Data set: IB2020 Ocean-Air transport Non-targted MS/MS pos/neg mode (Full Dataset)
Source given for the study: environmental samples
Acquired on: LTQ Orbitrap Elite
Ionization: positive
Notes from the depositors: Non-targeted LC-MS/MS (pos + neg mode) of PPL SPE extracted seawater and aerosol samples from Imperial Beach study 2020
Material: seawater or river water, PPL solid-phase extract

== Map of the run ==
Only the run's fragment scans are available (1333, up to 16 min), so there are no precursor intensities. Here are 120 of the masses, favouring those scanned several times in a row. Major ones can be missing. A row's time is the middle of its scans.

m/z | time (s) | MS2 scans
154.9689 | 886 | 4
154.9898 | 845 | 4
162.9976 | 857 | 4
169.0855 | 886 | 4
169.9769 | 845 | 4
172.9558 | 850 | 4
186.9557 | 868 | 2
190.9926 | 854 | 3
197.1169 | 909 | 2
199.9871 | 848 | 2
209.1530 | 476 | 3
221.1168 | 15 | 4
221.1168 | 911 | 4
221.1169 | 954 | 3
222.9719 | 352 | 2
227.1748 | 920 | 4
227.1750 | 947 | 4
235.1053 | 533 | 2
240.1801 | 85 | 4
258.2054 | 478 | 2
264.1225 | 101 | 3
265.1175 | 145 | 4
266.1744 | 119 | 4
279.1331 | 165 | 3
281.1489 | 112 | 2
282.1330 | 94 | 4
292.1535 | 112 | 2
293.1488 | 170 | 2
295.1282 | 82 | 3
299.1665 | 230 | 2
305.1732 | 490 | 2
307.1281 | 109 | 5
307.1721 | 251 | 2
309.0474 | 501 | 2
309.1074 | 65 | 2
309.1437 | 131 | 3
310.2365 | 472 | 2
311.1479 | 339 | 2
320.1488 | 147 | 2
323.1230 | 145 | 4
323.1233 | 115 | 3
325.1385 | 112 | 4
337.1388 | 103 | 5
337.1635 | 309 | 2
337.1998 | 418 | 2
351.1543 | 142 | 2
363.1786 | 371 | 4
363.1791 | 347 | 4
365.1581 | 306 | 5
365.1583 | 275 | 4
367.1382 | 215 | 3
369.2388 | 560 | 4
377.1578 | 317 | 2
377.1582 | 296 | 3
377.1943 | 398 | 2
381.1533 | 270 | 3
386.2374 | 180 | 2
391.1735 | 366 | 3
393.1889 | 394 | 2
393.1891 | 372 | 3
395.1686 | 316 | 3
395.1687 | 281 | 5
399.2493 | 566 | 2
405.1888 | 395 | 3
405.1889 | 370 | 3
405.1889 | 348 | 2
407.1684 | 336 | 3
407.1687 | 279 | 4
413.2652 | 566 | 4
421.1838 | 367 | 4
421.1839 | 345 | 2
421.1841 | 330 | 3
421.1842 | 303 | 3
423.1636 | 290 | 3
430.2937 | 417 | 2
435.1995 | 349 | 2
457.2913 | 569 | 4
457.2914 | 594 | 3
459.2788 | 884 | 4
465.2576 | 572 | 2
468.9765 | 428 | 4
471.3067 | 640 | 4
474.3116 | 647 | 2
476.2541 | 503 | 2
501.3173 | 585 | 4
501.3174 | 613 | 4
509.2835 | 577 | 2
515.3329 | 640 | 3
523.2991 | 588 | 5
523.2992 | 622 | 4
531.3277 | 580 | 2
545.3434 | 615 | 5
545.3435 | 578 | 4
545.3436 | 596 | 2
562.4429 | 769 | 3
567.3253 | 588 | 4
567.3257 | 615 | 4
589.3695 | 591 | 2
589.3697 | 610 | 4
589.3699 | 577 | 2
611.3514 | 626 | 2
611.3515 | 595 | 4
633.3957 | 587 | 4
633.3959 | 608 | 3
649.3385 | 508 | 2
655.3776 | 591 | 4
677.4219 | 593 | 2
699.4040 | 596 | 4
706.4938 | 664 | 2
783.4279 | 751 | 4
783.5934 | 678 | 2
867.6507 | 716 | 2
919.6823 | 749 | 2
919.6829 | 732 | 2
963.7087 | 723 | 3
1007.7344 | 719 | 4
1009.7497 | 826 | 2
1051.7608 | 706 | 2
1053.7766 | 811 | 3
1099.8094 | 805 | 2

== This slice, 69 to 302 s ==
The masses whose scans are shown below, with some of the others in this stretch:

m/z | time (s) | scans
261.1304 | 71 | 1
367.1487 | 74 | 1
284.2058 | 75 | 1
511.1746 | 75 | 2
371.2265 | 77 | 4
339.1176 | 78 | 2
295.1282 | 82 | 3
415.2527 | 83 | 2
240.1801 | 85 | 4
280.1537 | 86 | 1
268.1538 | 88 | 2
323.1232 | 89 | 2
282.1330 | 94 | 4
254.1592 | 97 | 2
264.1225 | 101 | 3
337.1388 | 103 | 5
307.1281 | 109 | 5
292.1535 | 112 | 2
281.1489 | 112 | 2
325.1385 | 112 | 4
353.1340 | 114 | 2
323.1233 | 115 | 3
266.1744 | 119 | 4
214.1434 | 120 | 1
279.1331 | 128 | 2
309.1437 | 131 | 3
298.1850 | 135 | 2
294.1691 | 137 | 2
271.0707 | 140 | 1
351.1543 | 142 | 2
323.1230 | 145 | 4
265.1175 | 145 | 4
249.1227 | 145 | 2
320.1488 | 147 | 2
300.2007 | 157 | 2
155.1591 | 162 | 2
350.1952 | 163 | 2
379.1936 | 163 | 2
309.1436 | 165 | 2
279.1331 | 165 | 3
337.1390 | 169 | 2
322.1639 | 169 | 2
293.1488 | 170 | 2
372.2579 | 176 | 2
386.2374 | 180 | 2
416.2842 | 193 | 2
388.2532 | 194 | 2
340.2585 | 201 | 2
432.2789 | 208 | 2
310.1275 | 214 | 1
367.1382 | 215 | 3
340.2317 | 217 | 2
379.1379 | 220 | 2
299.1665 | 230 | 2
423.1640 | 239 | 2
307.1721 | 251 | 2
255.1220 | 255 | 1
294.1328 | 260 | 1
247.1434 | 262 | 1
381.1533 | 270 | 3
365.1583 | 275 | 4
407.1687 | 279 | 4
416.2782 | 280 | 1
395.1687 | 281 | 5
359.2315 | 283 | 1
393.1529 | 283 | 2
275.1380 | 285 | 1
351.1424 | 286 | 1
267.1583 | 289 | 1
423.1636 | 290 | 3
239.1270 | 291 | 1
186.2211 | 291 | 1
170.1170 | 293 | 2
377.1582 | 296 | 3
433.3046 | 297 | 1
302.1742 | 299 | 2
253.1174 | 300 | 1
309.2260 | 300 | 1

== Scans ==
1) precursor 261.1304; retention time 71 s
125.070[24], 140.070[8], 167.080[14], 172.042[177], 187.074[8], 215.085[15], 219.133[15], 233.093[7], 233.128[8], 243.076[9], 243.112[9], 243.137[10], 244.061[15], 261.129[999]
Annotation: Tentative composition C10H22NaO6+. Another ion of the same compound would help confirm this.

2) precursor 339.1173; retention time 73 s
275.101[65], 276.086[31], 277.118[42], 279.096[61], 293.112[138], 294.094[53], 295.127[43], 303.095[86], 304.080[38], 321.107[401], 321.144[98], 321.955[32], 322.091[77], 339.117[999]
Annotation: Likely formula C15H18N2O7 ([M+H]+, ion C15H19N2O7+). Confidence 0.86.
Peak formulas, by exact mass: 275.101 C14H15N2O4+ loss of CH2O2 + H2O | 276.086 C14H14NO5+ loss of CH5NO2 | 279.096 C13H15N2O5+ loss of C2H4O2 | 293.112 C14H17N2O5+ loss of CH2O2 | 294.094 C14H16NO6+ loss of CH3NO | 295.127 C14H19N2O5+ loss of CO2 | 303.095 C15H15N2O5+ loss of 2 H2O | 304.080 C15H14NO6+ loss of H2O + NH3 | 321.107 C15H17N2O6+ loss of H2O | 322.091 C15H16NO7+ loss of NH3 | 339.117 C15H19N2O7+ precursor

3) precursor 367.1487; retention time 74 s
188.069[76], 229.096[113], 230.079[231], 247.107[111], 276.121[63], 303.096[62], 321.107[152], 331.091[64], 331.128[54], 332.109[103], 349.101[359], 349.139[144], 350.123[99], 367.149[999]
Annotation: Composition C17H23N2O7+; not identified further. Confidence 1.00.
Peak formulas, by exact mass: 188.069 C11H10NO2+ loss of C6H13NO5 | 229.096 C13H13N2O2+ loss of C4H10O5 | 230.079 C13H12NO3+ loss of C4H11NO4 | 247.107 C13H15N2O3+ loss of C4H8O4 | 276.121 C15H18NO4+ loss of C2H5NO3 | 303.096 C15H15N2O5+ | 321.107 C15H17N2O6+ loss of C2H6O | 367.149 C17H23N2O7+ precursor

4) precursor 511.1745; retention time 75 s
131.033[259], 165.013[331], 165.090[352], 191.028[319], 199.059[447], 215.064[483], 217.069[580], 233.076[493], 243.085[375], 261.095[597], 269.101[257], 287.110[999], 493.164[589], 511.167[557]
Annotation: Low-mass fragments fit 131.033 C5H7O4+. Formula: undetermined. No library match.

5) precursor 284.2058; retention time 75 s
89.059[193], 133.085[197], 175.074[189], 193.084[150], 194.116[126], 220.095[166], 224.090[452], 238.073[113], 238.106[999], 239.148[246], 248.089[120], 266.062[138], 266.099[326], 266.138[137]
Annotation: Tentative composition C12H30NO6+. Another ion of the same compound would help confirm this.

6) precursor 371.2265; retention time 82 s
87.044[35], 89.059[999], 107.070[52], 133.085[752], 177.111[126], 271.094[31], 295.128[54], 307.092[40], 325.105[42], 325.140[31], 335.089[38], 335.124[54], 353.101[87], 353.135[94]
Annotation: [M+H]+ of C16H34O9; best candidate, uncertain: Octaethylene glycol, OCCOCCOCCOCCOCCOCCOCCOCCO. Confidence 0.55.
Ranked candidates for C16H34O9 [M+H]+: Octaethylene glycol, OCCOCCOCCOCCOCCOCCOCCOCCO 0.55 | none of these 0.45
Peak formulas, by exact mass: 89.059 C4H9O2+ | 107.070 C4H11O3+ | 133.085 C6H13O3+ | 177.111 C8H17O4+ loss of C8H18O5

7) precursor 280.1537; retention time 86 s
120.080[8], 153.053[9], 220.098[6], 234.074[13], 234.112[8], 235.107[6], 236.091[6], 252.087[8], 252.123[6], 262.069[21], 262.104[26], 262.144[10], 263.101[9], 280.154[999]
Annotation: Tentative composition C15H22NO4+. Another ion of the same compound would help confirm this.

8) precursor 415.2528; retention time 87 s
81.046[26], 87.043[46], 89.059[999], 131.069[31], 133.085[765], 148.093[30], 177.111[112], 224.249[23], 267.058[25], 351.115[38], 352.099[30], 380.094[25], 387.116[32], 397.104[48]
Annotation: [M+H]+ of C18H38O10; best candidate, uncertain: Nonaethylene glycol, OCCOCCOCCOCCOCCOCCOCCOCCOCCO. Confidence 0.58.
Ranked candidates for C18H38O10 [M+H]+: Nonaethylene glycol, OCCOCCOCCOCCOCCOCCOCCOCCOCCO 0.58 | none of these 0.42
Peak formulas, by exact mass: 87.043 C4H7O2+ | 89.059 C4H9O2+ | 133.085 C6H13O3+ | 177.111 C8H17O4+

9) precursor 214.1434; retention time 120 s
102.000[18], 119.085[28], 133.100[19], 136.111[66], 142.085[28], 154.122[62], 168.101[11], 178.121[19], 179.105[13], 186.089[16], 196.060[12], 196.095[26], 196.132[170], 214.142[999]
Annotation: Composition C11H20NO3+; not identified further. Confidence 1.00.
Peak formulas, by exact mass: 119.085 C9H11+ | 133.100 C10H13+ | 136.111 C9H14N+ loss of C2H6O3 | 142.085 C7H12NO2+ loss of C4H8O | 154.122 C9H16NO+ loss of C2H4O2 | 168.101 C9H14NO2+ loss of C2H6O | 178.121 C11H16NO+ loss of 2 H2O | 179.105 C11H15O2+ loss of H2O + NH3 | 196.132 C11H18NO2+ loss of H2O | 214.142 C11H20NO3+ precursor

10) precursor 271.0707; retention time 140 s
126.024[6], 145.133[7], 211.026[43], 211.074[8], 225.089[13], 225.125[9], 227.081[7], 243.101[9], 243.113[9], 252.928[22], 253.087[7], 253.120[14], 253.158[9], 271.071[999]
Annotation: Precursor loses CO2 to 227.081. Formula: undetermined. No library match.

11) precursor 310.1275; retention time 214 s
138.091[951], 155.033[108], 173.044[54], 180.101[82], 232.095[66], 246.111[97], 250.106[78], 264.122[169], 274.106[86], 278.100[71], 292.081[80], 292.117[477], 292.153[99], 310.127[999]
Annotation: Composition C15H20NO6+; not identified further. Confidence 1.00.
Peak formulas, by exact mass: 138.091 C8H12NO+ loss of C7H8O5 | 155.033 C7H7O4+ loss of C8H13NO2 | 173.044 C7H9O5+ loss of C8H11NO | 180.101 C10H14NO2+ loss of C5H6O4 | 232.095 C13H14NO3+ loss of C2H6O3 | 246.111 C14H16NO3+ loss of CH2O2 + H2O | 250.106 C13H16NO4+ loss of C2H4O2 | 264.122 C14H18NO4+ loss of CH2O2 | 274.106 C15H16NO4+ loss of 2 H2O | 278.100 C14H16NO5+ loss of CH4O | 292.117 C15H18NO5+ loss of H2O | 310.127 C15H20NO6+ precursor

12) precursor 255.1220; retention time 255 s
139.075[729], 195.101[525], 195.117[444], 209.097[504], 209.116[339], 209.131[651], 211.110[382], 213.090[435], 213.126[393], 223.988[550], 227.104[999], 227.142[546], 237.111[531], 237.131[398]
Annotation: Tentative composition C13H19O5+. Another ion of the same compound would help confirm this.

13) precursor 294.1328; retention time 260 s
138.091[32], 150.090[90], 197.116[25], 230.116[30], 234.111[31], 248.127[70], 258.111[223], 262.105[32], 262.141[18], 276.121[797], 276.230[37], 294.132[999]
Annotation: Likely formula C15H19NO5 ([M+H]+, ion C15H20NO5+). Confidence 0.88.
Peak formulas, by exact mass: 138.091 C8H12NO+ loss of C7H8O4 | 150.090 C9H12NO+ loss of C6H8O4 | 248.127 C14H18NO3+ loss of CH2O2 | 258.111 C15H16NO3+ loss of 2 H2O | 262.105 C14H16NO4+ loss of CH4O | 276.121 C15H18NO4+ loss of H2O | 294.132 C15H20NO5+ precursor

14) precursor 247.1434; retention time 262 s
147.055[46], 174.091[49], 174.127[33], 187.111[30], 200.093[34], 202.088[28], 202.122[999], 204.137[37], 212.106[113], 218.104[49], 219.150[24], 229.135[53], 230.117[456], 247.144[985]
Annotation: Composition C14H19N2O2+; not identified further. Confidence 1.00.
Peak formulas, by exact mass: 147.055 C8H7N2O+ loss of C6H12O | 174.091 C11H12NO+ loss of C3H7NO | 202.122 C13H16NO+ loss of CH3NO | 212.106 C14H14NO+ loss of H2O + NH3 | 230.117 C14H16NO2+ loss of NH3 | 247.144 C14H19N2O2+ precursor

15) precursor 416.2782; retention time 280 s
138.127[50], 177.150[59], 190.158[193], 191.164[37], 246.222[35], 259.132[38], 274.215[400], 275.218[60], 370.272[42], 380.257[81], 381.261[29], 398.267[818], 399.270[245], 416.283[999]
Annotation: Precursor loses H2O to 398.267. Low-mass fragments fit 138.127 C9H16N+. Formula: undetermined. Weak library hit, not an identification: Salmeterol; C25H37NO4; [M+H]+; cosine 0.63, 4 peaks.

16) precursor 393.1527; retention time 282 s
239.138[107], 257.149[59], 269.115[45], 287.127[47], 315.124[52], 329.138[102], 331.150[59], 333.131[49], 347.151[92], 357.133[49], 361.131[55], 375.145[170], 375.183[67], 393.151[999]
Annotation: Tentative composition C20H25O8+. This scan alone may not settle the call.

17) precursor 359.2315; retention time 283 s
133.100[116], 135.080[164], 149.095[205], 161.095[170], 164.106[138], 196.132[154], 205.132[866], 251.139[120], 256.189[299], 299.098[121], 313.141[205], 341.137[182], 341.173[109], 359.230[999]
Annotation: Likely formula C21H30N2O3 ([M+H]+, ion C21H31N2O3+). This scan alone may not settle the call. Confidence 0.71.
Peak formulas, by exact mass: 133.100 C10H13+ | 135.080 C9H11O+ | 149.095 C10H13O+ | 161.095 C11H13O+ loss of C10H18N2O2 | 164.106 C10H14NO+ loss of C11H17NO2 | 196.132 C11H18NO2+ loss of C10H13NO | 205.132 C12H17N2O+ loss of C9H14O2 | 256.189 C14H26NO3+ loss of C7H5N | 359.230 C21H31N2O3+ precursor

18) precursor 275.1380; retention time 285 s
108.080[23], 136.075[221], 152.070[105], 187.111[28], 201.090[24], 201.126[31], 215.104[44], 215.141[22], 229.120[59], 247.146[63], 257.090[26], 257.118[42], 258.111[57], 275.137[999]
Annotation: Tentative composition C15H19N2O3+. Confidence 0.63.
Peak formulas, by exact mass: 108.080 C7H10N+ loss of C8H9NO3 | 136.075 C8H10NO+ loss of C7H9NO2 | 152.070 C8H10NO2+ loss of C7H9NO | 187.111 C13H15O+ loss of C2H4N2O2 | 201.090 C13H13O2+ loss of C2H6N2O | 201.126 C14H17O+ loss of CH2N2O2 | 215.104 C14H15O2+ loss of CH4N2O | 258.111 C15H16NO3+ loss of NH3 | 275.137 C15H19N2O3+ precursor

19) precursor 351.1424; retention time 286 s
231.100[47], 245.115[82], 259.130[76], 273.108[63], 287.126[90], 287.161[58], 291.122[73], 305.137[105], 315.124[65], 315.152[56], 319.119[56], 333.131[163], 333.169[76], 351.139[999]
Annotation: Precursor loses H2O to 333.131, CH2O2 to 305.137, C2H4O2 to 291.122, CH2O2 + H2O to 287.126. Ranked ion formulas (unconfirmed): C18H23O7+, score 0.90. The first would be C18H22O7 as [M+H]+. Under C18H23O7+: peaks explained: 333.131 C18H21O6+, 305.137 C17H21O5+, 291.122 C16H19O5+, 287.126 C17H19O4+, 259.130 C16H19O3+, 231.100 C14H15O3+. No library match.

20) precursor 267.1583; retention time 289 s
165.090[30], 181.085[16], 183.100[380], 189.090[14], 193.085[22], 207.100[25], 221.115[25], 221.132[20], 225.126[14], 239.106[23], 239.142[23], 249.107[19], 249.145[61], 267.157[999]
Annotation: Likely formula C15H22O4 ([M+H]+, ion C15H23O4+). Confidence 0.91.
Peak formulas, by exact mass: 165.090 C10H13O2+ loss of C5H10O2 | 181.085 C10H13O3+ loss of C5H10O | 183.100 C10H15O3+ loss of C5H8O | 193.085 C11H13O3+ loss of C4H10O | 207.100 C12H15O3+ loss of C3H8O | 221.115 C13H17O3+ loss of C2H6O | 267.157 C15H23O4+ precursor

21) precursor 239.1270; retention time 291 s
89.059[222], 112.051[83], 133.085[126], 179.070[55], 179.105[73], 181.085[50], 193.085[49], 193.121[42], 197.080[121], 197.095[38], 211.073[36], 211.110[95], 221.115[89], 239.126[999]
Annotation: Composition C13H19O4+; not identified further. Confidence 0.98.
Ranked candidates for C13H18O4 [M+H]+: 9-Hydroxylarone, CCC(O)C=C(C)c1cc(OC)c(C)c(=O)o1 0.04 | CC=CC1CC2=C(CO1)C(=O)C(C)(O)C(O)C2 0.03 | Marinopyrone A, COc1c(C)c(C=CC(C)CO)oc(=O)c1C 0.03 | none of these 0.90
Peak formulas, by exact mass: 89.059 C4H9O2+ loss of C9H10O2 | 133.085 C6H13O3+ loss of C7H6O | 179.070 C10H11O3+ loss of C3H8O | 179.105 C11H15O2+ loss of C2H4O2 | 181.085 C10H13O3+ loss of C3H6O | 193.085 C11H13O3+ loss of C2H6O | 193.121 C12H17O2+ loss of CH2O2 | 197.080 C10H13O4+ loss of C3H6 | 221.115 C13H17O3+ loss of H2O | 239.126 C13H19O4+ precursor

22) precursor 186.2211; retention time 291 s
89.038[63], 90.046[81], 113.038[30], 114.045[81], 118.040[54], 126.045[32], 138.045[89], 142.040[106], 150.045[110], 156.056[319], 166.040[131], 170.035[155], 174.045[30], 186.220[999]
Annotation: Composition C12H28N+; not identified further. This scan alone may not settle the call.

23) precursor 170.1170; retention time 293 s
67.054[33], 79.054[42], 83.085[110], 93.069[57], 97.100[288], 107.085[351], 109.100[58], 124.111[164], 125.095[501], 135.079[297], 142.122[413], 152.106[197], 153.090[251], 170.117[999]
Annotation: Composition C9H16NO2+; not identified further. Confidence 1.00.
Peak formulas, by exact mass: 67.054 C5H7+ loss of C4H9NO2 | 79.054 C6H7+ loss of C3H9NO2 | 83.085 C6H11+ loss of C3H5NO2 | 93.069 C7H9+ loss of C2H7NO2 | 97.100 C7H13+ loss of C2H3NO2 | 107.085 C8H11+ loss of CH5NO2 | 109.100 C8H13+ loss of CH3NO2 | 124.111 C8H14N+ loss of CH2O2 | 125.095 C8H13O+ loss of CH3NO | 135.079 C9H11O+ loss of H2O + NH3 | 142.122 C8H16NO+ loss of CO | 152.106 C9H14NO+ loss of H2O | 153.090 C9H13O2+ loss of NH3 | 170.117 C9H16NO2+ precursor

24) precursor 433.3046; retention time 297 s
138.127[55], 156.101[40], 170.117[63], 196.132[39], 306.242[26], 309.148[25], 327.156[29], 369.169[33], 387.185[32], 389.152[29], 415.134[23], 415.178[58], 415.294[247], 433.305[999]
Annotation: Tentative composition C25H41N2O4+. This scan alone may not settle the call. Confidence 0.81.
Peak formulas, by exact mass: 138.127 C9H16N+ | 156.101 C8H14NO2+ | 170.117 C9H16NO2+ | 196.132 C11H18NO2+ | 415.294 C25H39N2O3+ loss of H2O | 433.305 C25H41N2O4+ precursor

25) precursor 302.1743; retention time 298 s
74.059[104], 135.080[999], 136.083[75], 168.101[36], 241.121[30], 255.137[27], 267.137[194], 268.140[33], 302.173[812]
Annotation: [M+H]+ of C18H23NO3; best candidate, uncertain: 4-[2-[4-(3-amino-2-hydroxypropoxy)phenyl]propan-2-yl]phenol, CC(C)(c1ccc(O)cc1)c1ccc(OCC(O)CN)cc1. Confidence 0.60. Likely class: Benzene and substituted derivatives.
Ranked candidates: 4-[2-[4-(3-amino-2-hydroxypropoxy)phenyl]propan-2-yl]phenol, CC(C)(c1ccc(O)cc1)c1ccc(OCC(O)CN)cc1 as [M+H]+ 0.60 | 4-[2-[4-(oxiran-2-ylmethoxy)phenyl]propan-2-yl]phenol, CC(C)(c1ccc(O)cc1)c1ccc(OCC2CO2)cc1 as [M+NH4]+ 0.03 | none of these 0.37
Peak formulas, by exact mass: 74.059 C3H8NO+ | 135.080 C9H11O+ loss of C9H13NO2 | 267.137 C18H19O2+ loss of H2O + NH3 | 302.173 C18H24NO3+ precursor

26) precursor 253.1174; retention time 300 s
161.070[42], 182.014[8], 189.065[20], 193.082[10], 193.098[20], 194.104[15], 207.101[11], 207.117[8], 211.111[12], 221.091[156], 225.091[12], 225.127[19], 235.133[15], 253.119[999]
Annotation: Precursor loses CH4O to 221.091. Ranked ion formulas (unconfirmed): C12H17N2O4+, score 0.39. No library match.

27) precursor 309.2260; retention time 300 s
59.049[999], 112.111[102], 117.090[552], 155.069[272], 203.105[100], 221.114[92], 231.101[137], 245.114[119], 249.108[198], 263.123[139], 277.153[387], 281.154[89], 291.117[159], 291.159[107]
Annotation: Likely formula C15H32O6 ([M+H]+, ion C15H33O6+). Confidence 0.98.
Ranked candidates for C15H32O6 [M+H]+: PPG (5), CC(O)COC(C)COC(C)COC(C)COC(C)CO 0.29 | none of these 0.71
Peak formulas, by exact mass: 59.049 C3H7O+ | 117.090 C6H13O2+ loss of C9H20O4 | 155.069 C8H11O3+

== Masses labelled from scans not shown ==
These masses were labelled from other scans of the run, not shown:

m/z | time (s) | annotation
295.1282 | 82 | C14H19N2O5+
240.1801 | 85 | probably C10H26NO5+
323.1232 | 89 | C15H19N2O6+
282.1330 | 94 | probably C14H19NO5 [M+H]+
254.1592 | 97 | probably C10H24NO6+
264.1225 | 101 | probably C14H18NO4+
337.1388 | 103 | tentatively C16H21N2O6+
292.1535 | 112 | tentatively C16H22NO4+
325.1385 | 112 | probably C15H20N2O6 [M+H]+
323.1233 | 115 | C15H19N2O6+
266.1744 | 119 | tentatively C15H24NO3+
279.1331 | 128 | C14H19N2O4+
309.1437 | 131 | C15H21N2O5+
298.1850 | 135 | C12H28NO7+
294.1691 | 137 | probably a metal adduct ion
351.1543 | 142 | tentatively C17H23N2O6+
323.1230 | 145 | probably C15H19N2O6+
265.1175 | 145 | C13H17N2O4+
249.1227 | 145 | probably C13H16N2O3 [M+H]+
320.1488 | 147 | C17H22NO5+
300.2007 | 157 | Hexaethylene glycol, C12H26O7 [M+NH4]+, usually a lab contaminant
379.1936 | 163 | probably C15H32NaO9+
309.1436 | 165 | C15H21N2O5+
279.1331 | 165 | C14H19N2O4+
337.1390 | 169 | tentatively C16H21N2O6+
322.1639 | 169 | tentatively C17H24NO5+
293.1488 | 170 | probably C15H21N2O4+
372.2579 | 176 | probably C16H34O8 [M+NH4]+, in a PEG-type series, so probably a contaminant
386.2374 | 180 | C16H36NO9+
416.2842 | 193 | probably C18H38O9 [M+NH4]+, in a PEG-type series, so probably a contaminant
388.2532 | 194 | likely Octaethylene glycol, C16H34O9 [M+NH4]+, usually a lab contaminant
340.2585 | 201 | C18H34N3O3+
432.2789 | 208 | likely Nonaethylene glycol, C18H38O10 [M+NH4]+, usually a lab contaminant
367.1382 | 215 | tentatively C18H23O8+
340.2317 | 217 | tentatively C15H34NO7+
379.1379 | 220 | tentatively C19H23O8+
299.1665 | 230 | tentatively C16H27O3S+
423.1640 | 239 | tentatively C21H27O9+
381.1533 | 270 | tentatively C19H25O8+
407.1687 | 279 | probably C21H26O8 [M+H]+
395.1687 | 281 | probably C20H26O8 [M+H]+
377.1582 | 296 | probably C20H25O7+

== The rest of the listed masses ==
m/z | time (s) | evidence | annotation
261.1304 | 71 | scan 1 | tentatively C10H22NaO6+
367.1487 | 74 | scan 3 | C17H23N2O7+
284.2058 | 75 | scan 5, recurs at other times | tentatively C12H30NO6+ (perhaps background, or a peak's tail)
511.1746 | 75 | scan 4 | unlabelled
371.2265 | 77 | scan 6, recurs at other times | tentatively Octaethylene glycol, C16H34O9 [M+H]+, usually a lab contaminant (perhaps background, or a peak's tail)
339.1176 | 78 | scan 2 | probably C15H18N2O7 [M+H]+
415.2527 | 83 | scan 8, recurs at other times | tentatively Nonaethylene glycol, C18H38O10 [M+H]+, usually a lab contaminant (perhaps background, or a peak's tail)
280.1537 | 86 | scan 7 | tentatively C15H22NO4+
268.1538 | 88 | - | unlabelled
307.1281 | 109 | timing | probably [M+H-H2O]+ of the molecule that gives 325.1385 (C15H20N2O6)
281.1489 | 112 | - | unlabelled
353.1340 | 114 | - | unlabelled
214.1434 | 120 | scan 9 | C11H20NO3+
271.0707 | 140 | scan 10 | unlabelled
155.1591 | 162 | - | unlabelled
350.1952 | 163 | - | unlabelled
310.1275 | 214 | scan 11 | C15H20NO6+
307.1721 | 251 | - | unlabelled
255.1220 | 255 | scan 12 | tentatively C13H19O5+
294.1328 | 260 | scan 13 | probably C15H19NO5 [M+H]+
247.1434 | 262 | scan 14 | C14H19N2O2+
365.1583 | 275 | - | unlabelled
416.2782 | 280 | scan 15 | unlabelled
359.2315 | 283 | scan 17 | probably C21H30N2O3 [M+H]+
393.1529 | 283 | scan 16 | tentatively C20H25O8+
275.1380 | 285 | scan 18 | tentatively C15H19N2O3+
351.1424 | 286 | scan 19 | unlabelled
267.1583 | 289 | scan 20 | probably C15H22O4 [M+H]+
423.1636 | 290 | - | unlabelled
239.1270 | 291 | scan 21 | C13H19O4+
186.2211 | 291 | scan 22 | probably C12H28N+
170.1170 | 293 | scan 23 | C9H16NO2+
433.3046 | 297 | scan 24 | tentatively C25H41N2O4+
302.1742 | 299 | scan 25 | tentatively 4-[2-[4-(3-amino-2-hydroxypropoxy)phenyl]propan-2-yl]phenol, C18H23NO3 [M+H]+, usually a lab contaminant
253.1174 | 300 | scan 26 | unlabelled
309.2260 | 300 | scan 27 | probably C15H32O6 [M+H]+

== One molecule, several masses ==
- At 112 s, 2 masses probably come from one molecule, C15H20N2O6: 325.1385 [M+H]+ and 307.1281 [M+H-H2O]+.